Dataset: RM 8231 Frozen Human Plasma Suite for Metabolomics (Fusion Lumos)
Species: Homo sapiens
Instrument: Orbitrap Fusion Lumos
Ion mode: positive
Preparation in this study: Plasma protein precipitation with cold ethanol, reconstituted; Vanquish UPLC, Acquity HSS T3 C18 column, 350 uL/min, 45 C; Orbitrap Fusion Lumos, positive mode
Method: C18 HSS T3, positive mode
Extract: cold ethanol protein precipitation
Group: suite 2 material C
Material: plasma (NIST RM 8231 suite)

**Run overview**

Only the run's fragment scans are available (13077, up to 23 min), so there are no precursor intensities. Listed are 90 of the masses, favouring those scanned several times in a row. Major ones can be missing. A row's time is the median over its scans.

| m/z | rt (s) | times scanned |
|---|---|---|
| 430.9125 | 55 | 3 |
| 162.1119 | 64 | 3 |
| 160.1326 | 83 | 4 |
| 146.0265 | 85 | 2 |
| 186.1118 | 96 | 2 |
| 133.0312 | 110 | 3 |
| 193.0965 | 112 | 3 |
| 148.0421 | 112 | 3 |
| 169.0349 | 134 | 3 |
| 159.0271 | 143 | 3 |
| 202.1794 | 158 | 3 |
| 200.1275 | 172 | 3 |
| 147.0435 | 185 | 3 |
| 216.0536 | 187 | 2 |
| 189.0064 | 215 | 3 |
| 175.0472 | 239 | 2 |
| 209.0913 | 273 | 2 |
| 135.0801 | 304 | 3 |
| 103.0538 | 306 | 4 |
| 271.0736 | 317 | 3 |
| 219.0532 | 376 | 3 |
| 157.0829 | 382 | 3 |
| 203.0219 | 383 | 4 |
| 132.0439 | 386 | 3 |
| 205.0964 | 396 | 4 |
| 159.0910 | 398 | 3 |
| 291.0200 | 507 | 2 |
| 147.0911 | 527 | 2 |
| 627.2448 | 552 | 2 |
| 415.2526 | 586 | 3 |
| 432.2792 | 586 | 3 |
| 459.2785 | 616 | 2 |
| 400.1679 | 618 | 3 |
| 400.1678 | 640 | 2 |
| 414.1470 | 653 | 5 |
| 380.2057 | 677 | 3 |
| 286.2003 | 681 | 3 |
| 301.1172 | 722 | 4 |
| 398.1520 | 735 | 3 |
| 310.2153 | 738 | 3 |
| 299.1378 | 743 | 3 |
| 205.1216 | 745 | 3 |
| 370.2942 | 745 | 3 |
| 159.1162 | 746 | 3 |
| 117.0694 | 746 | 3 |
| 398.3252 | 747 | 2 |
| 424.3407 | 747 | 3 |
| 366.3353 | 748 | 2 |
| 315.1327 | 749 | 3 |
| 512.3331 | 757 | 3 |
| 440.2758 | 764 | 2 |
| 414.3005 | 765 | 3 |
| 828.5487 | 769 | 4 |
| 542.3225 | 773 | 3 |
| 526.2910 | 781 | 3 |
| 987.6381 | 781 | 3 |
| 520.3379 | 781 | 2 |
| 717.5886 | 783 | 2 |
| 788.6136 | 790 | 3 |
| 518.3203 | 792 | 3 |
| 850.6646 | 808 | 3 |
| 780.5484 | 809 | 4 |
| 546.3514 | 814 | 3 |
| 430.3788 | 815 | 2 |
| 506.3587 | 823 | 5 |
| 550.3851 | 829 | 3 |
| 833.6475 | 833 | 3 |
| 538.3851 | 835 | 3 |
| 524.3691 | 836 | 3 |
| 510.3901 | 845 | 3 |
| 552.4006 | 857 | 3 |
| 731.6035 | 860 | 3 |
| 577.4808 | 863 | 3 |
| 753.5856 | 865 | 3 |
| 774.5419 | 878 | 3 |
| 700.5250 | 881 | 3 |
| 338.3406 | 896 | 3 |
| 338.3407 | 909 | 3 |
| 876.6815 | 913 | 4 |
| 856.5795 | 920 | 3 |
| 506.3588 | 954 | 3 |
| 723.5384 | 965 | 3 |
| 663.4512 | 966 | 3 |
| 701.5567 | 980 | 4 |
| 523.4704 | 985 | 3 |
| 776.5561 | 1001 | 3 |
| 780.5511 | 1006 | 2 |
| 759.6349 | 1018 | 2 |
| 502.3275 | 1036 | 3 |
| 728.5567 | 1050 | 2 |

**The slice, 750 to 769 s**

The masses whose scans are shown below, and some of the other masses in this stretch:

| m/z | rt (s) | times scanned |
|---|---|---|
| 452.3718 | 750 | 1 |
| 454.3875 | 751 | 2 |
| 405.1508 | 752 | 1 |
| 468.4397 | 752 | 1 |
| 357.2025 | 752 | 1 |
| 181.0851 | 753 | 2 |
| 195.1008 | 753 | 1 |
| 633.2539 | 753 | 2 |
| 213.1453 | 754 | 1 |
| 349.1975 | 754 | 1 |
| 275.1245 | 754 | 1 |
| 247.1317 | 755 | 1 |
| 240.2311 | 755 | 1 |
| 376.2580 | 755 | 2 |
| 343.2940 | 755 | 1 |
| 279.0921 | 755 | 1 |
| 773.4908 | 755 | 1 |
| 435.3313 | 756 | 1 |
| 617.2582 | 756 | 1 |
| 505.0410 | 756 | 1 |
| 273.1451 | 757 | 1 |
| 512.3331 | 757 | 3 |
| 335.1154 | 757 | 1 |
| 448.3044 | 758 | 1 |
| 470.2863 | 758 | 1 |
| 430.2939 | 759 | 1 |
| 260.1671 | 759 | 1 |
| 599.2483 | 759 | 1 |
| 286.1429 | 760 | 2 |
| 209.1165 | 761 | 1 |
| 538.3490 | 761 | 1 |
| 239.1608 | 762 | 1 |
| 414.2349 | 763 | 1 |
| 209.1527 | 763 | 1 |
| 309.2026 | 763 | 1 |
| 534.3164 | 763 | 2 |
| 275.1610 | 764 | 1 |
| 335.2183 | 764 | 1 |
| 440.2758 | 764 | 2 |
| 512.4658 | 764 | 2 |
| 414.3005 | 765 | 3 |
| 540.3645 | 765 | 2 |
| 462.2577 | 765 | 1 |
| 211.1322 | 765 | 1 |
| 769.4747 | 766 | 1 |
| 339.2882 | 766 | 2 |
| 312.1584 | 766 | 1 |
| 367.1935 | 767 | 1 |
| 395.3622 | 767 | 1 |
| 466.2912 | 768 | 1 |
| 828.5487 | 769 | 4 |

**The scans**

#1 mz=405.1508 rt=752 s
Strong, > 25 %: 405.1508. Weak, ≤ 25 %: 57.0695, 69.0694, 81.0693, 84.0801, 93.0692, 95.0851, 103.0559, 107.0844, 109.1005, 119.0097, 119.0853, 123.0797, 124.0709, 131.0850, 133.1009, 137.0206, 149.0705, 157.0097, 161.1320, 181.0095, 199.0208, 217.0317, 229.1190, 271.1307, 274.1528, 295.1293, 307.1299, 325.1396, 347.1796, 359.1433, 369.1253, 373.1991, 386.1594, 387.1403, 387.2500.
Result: Precursor loses CH2O2 to 359.1433, C6H8O6 to 229.1190. Low-mass fragments fit 131.0850 C10H11+, 123.0797 C8H11O+, 109.1005 C8H13+, 107.0844 C8H11+, 95.0851 C7H11+, 93.0692 C7H9+, 84.0801 C5H10N+, 81.0693 C6H9+, 69.0694 C5H9+, 57.0695 C4H9+. Often a marker: 84.0801 (lysine or pipecolate immonium); isomers are possible.

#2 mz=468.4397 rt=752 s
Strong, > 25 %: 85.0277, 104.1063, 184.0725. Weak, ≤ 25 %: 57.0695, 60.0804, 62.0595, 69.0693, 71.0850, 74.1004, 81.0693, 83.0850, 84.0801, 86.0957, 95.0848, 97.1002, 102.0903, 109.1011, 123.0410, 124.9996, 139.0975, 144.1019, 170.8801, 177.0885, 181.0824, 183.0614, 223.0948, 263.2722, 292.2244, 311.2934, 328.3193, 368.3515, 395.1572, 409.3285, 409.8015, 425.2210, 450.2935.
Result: Low-mass fragments fit 104.1063 C5H14NO+, 102.0903 C5H12NO+, 86.0957 C5H12N+, 85.0277 C4H5O2+, 81.0693 C6H9+, 62.0595 C2H8NO+, 60.0804 C3H10N+, 57.0695 C4H9+. Often a marker: 104.1063 (choline), 85.0277 (the acylcarnitine marker); isomers are possible.

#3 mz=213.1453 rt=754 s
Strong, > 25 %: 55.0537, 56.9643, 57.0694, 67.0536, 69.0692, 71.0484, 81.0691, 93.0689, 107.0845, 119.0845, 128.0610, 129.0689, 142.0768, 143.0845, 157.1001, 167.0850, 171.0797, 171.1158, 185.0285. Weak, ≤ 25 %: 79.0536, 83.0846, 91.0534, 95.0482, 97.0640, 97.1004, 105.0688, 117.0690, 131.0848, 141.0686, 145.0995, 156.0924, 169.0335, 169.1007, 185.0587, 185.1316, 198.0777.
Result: Low-mass fragments fit 57.0694 C4H9+.

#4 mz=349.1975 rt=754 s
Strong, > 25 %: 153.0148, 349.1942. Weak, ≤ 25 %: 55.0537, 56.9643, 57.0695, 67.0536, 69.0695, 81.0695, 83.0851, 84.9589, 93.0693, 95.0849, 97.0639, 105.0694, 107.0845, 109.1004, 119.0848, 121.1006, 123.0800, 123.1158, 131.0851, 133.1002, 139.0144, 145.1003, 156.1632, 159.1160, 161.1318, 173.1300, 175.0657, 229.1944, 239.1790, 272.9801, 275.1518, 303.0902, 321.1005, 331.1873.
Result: Ion formula probably C18H30NaO5+. (p = 0.55).
Fragment ions: 55.0537 C4H7+; 57.0695 C4H9+; 67.0536 C5H7+; 69.0695 C5H9+; 81.0695 C6H9+; 83.0851 C6H11+; 93.0693 C7H9+; 95.0849 C7H11+; 97.0639 C6H9O+; 105.0694 C8H9+; 107.0845 C8H11+; 109.1004 C8H13+; 119.0848 C9H11+; 121.1006 C9H13+; 123.0800 C8H11O+; 123.1158 C9H15+; 131.0851 C10H11+; 133.1002 C10H13+; 145.1003 C11H13+; 153.0148 C5H6NaO4+ (C13H24O lost); 159.1160 C12H15+; 161.1318 C12H17+ (C6H13NaO5 lost); 229.1944 C17H25+; 349.1942 C18H30NaO5+ (precursor)

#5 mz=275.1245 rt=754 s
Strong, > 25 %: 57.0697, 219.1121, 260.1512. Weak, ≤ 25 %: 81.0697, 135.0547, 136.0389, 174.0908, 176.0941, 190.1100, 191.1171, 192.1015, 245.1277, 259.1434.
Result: Ion formula probably C14H20NaO4+. This ion alone may not settle the call.

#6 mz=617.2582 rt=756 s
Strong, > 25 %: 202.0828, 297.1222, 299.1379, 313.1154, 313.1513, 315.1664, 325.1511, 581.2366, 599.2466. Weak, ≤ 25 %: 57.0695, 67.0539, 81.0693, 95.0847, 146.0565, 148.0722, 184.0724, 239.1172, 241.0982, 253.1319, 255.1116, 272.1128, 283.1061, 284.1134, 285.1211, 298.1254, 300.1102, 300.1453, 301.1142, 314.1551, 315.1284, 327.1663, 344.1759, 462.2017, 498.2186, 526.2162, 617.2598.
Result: C33H37N4O8+; most likely C33H36N4O8 as [M+H]+. No structure assigned. (p = 0.95).
Fragment ions: 57.0695 C4H9+; 67.0539 C5H7+; 81.0693 C6H9+; 95.0847 C7H11+; 239.1172 C15H15N2O+; 253.1319 C16H17N2O+; 255.1116 C15H15N2O2+; 283.1061 C16H15N2O3+; 285.1211 C16H17N2O3+; 297.1222 C17H17N2O3+; 300.1102 C19H14N3O+; 301.1142 C13H19NO7+•; 313.1154 C17H17N2O4+; 315.1284 C12H19N4O6+; 315.1664 C15H25NO6+•; 498.2186 C26H32N3O7+ (C7H5NO lost); 526.2162 C27H32N3O8+ (C6H5N lost); 581.2366 C33H33N4O6+ (2 H2O lost); 599.2466 C33H35N4O7+ (H2O lost); 617.2598 C33H37N4O8+ (precursor)

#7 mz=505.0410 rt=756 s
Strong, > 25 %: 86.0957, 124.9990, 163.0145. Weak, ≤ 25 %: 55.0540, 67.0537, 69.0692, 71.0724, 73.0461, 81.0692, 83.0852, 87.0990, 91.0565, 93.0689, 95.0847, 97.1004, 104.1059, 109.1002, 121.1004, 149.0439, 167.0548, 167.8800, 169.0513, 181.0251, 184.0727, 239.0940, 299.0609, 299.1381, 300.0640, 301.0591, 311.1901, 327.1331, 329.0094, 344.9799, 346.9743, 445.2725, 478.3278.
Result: Low-mass fragments fit 167.0548 C6H7N4O2+, 149.0439 C5H9O5+, 121.1004 C9H13+, 109.1002 C8H13+, 104.1059 C5H14NO+, 97.1004 C7H13+, 95.0847 C7H11+, 86.0957 C5H12N+, 83.0852 C6H11+, 81.0692 C6H9+, 69.0692 C5H9+, 67.0537 C5H7+, 55.0540 C4H7+.

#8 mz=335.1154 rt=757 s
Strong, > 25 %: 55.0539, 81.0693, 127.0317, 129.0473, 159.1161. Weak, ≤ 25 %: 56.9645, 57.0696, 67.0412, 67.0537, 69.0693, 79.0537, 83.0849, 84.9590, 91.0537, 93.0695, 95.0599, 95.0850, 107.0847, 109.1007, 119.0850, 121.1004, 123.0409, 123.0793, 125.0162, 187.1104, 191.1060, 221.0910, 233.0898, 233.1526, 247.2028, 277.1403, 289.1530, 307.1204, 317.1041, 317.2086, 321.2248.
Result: Precursor loses CO to 307.1204. Low-mass fragments fit 159.1161 C12H15+, 123.0793 C8H11O+, 121.1004 C9H13+, 119.0850 C9H11+, 109.1007 C8H13+, 107.0847 C8H11+, 95.0850 C7H11+, 95.0599 C5H7N2+, 93.0695 C7H9+, 91.0537 C7H7+, 83.0849 C6H11+, 81.0693 C6H9+, 79.0537 C6H7+, 69.0693 C5H9+, 67.0537 C5H7+, 57.0696 C4H9+, 55.0539 C4H7+.

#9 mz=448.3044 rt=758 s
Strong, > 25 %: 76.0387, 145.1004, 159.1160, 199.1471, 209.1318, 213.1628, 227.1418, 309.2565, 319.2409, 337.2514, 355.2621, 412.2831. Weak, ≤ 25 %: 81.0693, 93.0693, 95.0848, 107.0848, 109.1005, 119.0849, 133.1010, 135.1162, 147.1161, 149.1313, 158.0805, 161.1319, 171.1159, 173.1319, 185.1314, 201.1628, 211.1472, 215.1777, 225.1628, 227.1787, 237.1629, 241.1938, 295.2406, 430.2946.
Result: Tentatively glycocholic acid, CC(CCC(=O)NCC(=O)O)C1CCC2C3C(O)CC4CC(O)CCC4(C)C3CC(O)C12C (C26H43NO6, [M+H-H2O]+). (p = 0.60).
Fragment ions: 76.0387 C2H6NO2+; 81.0693 C6H9+; 93.0693 C7H9+; 95.0848 C7H11+; 107.0848 C8H11+; 109.1005 C8H13+; 119.0849 C9H11+; 133.1010 C10H13+; 135.1162 C10H15+; 145.1004 C11H13+; 147.1161 C11H15+; 149.1313 C11H17+; 158.0805 C7H12NO3+; 159.1160 C12H15+; 161.1319 C12H17+; 171.1159 C13H15+; 173.1319 C13H17+; 185.1314 C14H17+; 199.1471 C15H19+; 201.1628 C15H21+; 209.1318 C16H17+; 211.1472 C16H19+; 213.1628 C16H21+; 215.1777 C16H23+; 225.1628 C17H21+; 227.1418 C16H19O+; 227.1787 C17H23+; 237.1629 C18H21+; 241.1938 C18H25+; 295.2406 C22H31+ (C4H11NO5 lost)
Ranked candidates for C26H43NO6 [M+H-H2O]+: glycocholic acid, CC(CCC(=O)NCC(=O)O)C1CCC2C3C(O)CC4CC(O)CCC4(C)C3CC(O)C12C, p=0.60; CC(CCC(=O)NCC(=O)O)C1CCC2C3(O)CCC4CC(O)CCC4(C)C3CC(O)C12C, p=0.05; other, p=0.35

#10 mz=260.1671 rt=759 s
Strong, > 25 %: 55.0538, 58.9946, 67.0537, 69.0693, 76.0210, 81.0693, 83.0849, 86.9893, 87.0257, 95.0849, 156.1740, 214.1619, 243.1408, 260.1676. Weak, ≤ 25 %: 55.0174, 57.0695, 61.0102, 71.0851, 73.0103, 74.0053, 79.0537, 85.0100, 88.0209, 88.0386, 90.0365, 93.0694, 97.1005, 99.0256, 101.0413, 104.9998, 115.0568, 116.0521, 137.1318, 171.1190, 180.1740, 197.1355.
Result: Tentatively 2-nonyl-1,3-thiazolidine-4-carboxylic acid, CCCCCCCCCC1NC(C(=O)O)CS1 (C13H25NO2S, [M+H]+). (p = 0.57). Likely class: Carboxylic acids and derivatives.
Fragment ions: 55.0174 C3H3O+; 55.0538 C4H7+; 57.0695 C4H9+; 58.9946 C2H3S+; 61.0102 C2H5S+ (C11H21NO2 lost); 67.0537 C5H7+ (C8H19NO2S lost); 69.0693 C5H9+ (C8H17NO2S lost); 71.0851 C5H11+ (C8H15NO2S lost); 74.0053 C2H4NS+ (C11H22O2 lost); 76.0210 C2H6NS+ (C11H20O2 lost); 79.0537 C6H7+; 81.0693 C6H9+ (C7H17NO2S lost); 83.0849 C6H11+ (C7H15NO2S lost); 85.0100 C4H5S+ (C9H21NO2 lost); 86.9893 C3H3OS+ (C10H23NO lost); 87.0257 C4H7S+ (C9H19NO2 lost); 88.0209 C3H6NS+ (C10H20O2 lost); 88.0386 C3H6NO2+ (C10H20S lost); 93.0694 C7H9+; 95.0849 C7H11+ (C6H15NO2S lost); 97.1005 C7H13+ (C6H13NO2S lost); 99.0256 C5H7S+ (C8H19NO2 lost); 101.0413 C5H9S+ (C8H17NO2 lost); 104.9998 C3H5O2S+ (C10H21N lost); 115.0568 C6H11S+ (C7H15NO2 lost); 116.0521 C5H10NS+ (C8H16O2 lost); 156.1740 C10H22N+ (C3H4O2S lost); 171.1190 C10H19S+ (C3H7NO2 lost); 260.1676 C13H26NO2S+ (precursor)
Ranked candidates for C13H25NO2S [M+H]+: 2-nonyl-1,3-thiazolidine-4-carboxylic acid, CCCCCCCCCC1NC(C(=O)O)CS1, p=0.57; other, p=0.43

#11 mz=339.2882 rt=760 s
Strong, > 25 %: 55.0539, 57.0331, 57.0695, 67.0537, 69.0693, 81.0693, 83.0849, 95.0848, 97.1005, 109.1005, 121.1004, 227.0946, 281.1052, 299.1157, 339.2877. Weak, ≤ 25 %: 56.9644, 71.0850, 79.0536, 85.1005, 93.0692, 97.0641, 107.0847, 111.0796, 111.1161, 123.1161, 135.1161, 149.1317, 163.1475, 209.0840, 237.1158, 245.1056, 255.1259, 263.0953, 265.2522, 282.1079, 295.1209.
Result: The ion is C21H39O3+. (p = 0.98). Likely class: Glycerolipids. May be an in-source fragment.
Fragment ions: 55.0539 C4H7+; 57.0331 C3H5O+; 57.0695 C4H9+; 67.0537 C5H7+; 69.0693 C5H9+; 71.0850 C5H11+; 79.0536 C6H7+; 81.0693 C6H9+; 83.0849 C6H11+; 85.1005 C6H13+; 93.0692 C7H9+; 95.0848 C7H11+; 97.0641 C6H9O+; 97.1005 C7H13+; 107.0847 C8H11+; 109.1005 C8H13+; 111.0796 C7H11O+; 111.1161 C8H15+; 121.1004 C9H13+; 123.1161 C9H15+; 135.1161 C10H15+; 149.1317 C11H17+ (C10H22O3 lost); 163.1475 C12H19+ (C9H20O3 lost); 339.2877 C21H39O3+ (precursor)

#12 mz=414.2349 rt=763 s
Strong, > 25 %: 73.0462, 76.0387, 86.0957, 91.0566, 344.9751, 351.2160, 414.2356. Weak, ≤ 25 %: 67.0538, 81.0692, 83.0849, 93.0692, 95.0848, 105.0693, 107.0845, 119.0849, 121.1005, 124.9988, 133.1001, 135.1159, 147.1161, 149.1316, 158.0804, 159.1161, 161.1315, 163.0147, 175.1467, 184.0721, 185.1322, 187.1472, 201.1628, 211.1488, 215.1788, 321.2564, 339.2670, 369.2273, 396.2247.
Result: Ion formula probably C21H33N3NaO4+. This ion alone may not settle the call. (p = 0.73).
Fragment ions: 67.0538 C5H7+; 76.0387 C2H6NO2+; 81.0692 C6H9+; 83.0849 C6H11+; 86.0957 C5H12N+; 93.0692 C7H9+; 95.0848 C7H11+; 105.0693 C8H9+; 107.0845 C8H11+; 119.0849 C9H11+; 121.1005 C9H13+; 133.1001 C10H13+; 135.1159 C10H15+; 147.1161 C11H15+; 149.1316 C11H17+; 158.0804 C7H12NO3+; 159.1161 C12H15+; 161.1315 C12H17+; 175.1467 C13H19+; 187.1472 C14H19+; 201.1628 C15H21+; 215.1788 C16H23+ (C5H10N3NaO4 lost); 414.2356 C21H33N3NaO4+ (precursor)

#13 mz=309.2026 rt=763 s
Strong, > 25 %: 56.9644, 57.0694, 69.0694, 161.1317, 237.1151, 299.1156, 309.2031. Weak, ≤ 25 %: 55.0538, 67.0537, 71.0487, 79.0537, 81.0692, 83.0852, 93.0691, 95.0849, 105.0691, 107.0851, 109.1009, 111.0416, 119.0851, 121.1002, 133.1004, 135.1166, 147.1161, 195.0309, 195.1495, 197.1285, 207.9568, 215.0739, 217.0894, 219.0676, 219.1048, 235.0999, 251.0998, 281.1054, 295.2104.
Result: Ion formula probably C18H29O4+. (p = 0.72).
Fragment ions: 55.0538 C4H7+; 57.0694 C4H9+; 67.0537 C5H7+; 69.0694 C5H9+; 71.0487 C4H7O+; 79.0537 C6H7+; 81.0692 C6H9+; 83.0852 C6H11+; 93.0691 C7H9+; 95.0849 C7H11+; 105.0691 C8H9+; 107.0851 C8H11+; 109.1009 C8H13+; 119.0851 C9H11+ (C9H18O4 lost); 121.1002 C9H13+ (C9H16O4 lost); 133.1004 C10H13+ (C8H16O4 lost); 135.1166 C10H15+ (C8H14O4 lost); 147.1161 C11H15+ (C7H14O4 lost); 161.1317 C12H17+ (C6H12O4 lost); 309.2031 C18H29O4+ (precursor)

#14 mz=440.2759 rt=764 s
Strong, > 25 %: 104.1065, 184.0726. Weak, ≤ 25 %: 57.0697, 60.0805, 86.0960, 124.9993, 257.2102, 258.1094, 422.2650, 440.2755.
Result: lysophosphatidylcholine; LPC 12:0; C20H42NO7P; [M+H]+.
Fragment ions: 60.0805 C3H10N+; 86.0960 C5H12N+; 104.1065 C5H14NO+; 124.9993 C2H6O4P+; 184.0726 C5H15NO4P+; 257.2102 C15H29O3+ (C5H14NO4P lost); 440.2755 C20H43NO7P+ (precursor)

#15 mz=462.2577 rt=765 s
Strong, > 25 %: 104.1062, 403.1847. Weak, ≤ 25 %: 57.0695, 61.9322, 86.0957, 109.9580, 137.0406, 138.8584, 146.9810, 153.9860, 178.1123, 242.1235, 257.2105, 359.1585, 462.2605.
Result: Comes out with scan 14, and the two masses fit one molecule, C20H42NO7P, as [M+H]+ there and [M+Na]+ here. Likely the lipid LPC 12:0 (C20H42NO7P, [M+Na]+). (p = 0.73).
Fragment ions: 86.0957 C5H12N+; 104.1062 C5H14NO+; 146.9810 C2H5NaO4P+; 462.2605 C20H42NNaO7P+ (precursor)

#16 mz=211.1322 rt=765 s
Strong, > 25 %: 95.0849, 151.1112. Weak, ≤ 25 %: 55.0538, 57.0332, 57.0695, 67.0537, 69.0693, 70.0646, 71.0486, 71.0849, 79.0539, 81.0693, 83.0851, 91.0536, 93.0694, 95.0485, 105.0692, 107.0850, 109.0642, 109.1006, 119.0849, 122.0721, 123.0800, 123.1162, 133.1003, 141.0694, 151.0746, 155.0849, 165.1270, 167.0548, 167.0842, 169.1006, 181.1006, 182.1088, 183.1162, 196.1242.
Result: Precursor loses C2H4O2 to 151.1112. Low-mass fragments fit 151.1112 C10H15O+, 151.0746 C9H11O2+, 133.1003 C10H13+, 123.1162 C9H15+, 123.0800 C8H11O+, 119.0849 C9H11+, 109.1006 C8H13+, 109.0642 C7H9O+, 105.0692 C8H9+, 95.0849 C7H11+, 95.0485 C6H7O+, 91.0536 C7H7+, 81.0693 C6H9+, 71.0849 C5H11+, 71.0486 C4H7O+, 69.0693 C5H9+, 67.0537 C5H7+, 57.0695 C4H9+, 57.0332 C3H5O+, 55.0538 C4H7+.

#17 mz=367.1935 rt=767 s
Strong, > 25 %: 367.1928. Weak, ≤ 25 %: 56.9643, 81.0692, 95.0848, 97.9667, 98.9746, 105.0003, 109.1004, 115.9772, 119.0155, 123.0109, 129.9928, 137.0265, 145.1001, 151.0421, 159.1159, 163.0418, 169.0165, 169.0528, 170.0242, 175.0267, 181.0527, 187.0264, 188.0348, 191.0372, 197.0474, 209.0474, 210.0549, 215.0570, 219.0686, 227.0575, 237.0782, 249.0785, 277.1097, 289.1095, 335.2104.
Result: Low-mass fragments fit 159.1159 C12H15+, 145.1001 C11H13+, 95.0848 C7H11+, 81.0692 C6H9+.

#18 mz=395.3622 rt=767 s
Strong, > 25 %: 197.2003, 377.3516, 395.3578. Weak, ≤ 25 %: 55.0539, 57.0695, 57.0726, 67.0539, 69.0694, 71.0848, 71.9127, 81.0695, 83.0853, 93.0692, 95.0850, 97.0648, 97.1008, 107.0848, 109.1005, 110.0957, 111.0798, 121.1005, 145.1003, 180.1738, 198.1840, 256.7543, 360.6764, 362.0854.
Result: Low-mass fragments fit 107.0848 C8H11+, 95.0850 C7H11+, 83.0853 C6H11+, 69.0694 C5H9+, 57.0695 C4H9+.

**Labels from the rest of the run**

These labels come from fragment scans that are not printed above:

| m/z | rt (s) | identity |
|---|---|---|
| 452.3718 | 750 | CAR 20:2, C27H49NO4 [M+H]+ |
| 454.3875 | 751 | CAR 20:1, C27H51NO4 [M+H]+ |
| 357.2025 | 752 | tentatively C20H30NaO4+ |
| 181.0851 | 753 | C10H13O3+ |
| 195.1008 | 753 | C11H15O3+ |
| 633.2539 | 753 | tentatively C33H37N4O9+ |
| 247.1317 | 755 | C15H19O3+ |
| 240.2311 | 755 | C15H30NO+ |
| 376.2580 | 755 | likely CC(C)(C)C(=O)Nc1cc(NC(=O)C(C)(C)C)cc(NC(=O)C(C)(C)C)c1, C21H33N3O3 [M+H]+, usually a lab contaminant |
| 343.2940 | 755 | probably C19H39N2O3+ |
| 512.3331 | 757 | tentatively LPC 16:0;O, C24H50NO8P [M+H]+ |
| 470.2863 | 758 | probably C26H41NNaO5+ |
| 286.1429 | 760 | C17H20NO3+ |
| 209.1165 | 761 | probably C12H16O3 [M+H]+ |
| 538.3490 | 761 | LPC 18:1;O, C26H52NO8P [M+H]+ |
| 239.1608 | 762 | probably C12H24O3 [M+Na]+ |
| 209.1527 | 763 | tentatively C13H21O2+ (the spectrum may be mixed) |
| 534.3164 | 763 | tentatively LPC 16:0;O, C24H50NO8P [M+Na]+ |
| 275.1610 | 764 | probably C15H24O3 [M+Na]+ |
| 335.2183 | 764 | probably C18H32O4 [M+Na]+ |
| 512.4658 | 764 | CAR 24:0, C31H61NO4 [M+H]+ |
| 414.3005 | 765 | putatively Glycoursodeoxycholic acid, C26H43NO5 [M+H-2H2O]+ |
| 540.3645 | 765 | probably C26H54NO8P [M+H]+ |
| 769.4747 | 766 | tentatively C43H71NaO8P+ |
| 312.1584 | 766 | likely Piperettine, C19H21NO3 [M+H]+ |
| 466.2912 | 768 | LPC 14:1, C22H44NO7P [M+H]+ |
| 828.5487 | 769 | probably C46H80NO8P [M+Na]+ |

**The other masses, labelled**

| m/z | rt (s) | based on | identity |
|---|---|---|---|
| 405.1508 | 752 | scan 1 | unassigned |
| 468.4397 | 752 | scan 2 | unassigned |
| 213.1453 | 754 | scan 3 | unassigned |
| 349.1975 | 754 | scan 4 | tentatively C18H30NaO5+ |
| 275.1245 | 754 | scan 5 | tentatively C14H20NaO4+ |
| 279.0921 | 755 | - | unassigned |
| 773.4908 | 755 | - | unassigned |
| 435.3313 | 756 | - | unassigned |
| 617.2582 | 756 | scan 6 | probably C33H36N4O8 [M+H]+ |
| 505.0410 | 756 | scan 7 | unassigned |
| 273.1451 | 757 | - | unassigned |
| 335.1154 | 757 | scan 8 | unassigned |
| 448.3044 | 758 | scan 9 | tentatively glycocholic acid, C26H43NO6 [M+H-H2O]+ |
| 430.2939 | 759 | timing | probably [M+H-2H2O]+ of the molecule that gives 448.3044 (tentatively glycocholic acid) |
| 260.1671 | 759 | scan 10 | tentatively 2-nonyl-1,3-thiazolidine-4-carboxylic acid, C13H25NO2S [M+H]+ |
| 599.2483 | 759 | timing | probably [M+H-H2O]+ of the molecule that gives 617.2582 (C33H36N4O8) |
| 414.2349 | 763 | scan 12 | tentatively C21H33N3NaO4+ |
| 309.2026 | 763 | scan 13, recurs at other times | tentatively C18H29O4+ (perhaps background, or a peak's tail) |
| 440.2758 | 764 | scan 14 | LPC 12:0, C20H42NO7P [M+H]+ |
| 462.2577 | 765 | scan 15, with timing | probably [M+Na]+ of the molecule that gives 440.2758 (LPC 12:0) |
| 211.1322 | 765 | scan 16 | unassigned |
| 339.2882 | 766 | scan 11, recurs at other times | C21H39O3+ (perhaps background, or a peak's tail) |
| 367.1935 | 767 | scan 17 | unassigned |
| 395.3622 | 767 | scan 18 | unassigned |

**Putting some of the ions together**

- At 756 s, 2 masses probably come from one molecule, C33H36N4O8: 617.2582 [M+H]+ and 599.2483 [M+H-H2O]+.
- At 758 s, 2 masses probably come from one molecule, tentatively glycocholic acid (C26H43NO6): 448.3044 [M+H-H2O]+ and 430.2939 [M+H-2H2O]+.
- At 764 s, 2 masses probably come from one molecule, LPC 12:0 (C20H42NO7P): 440.2758 [M+H]+ and 462.2577 [M+Na]+.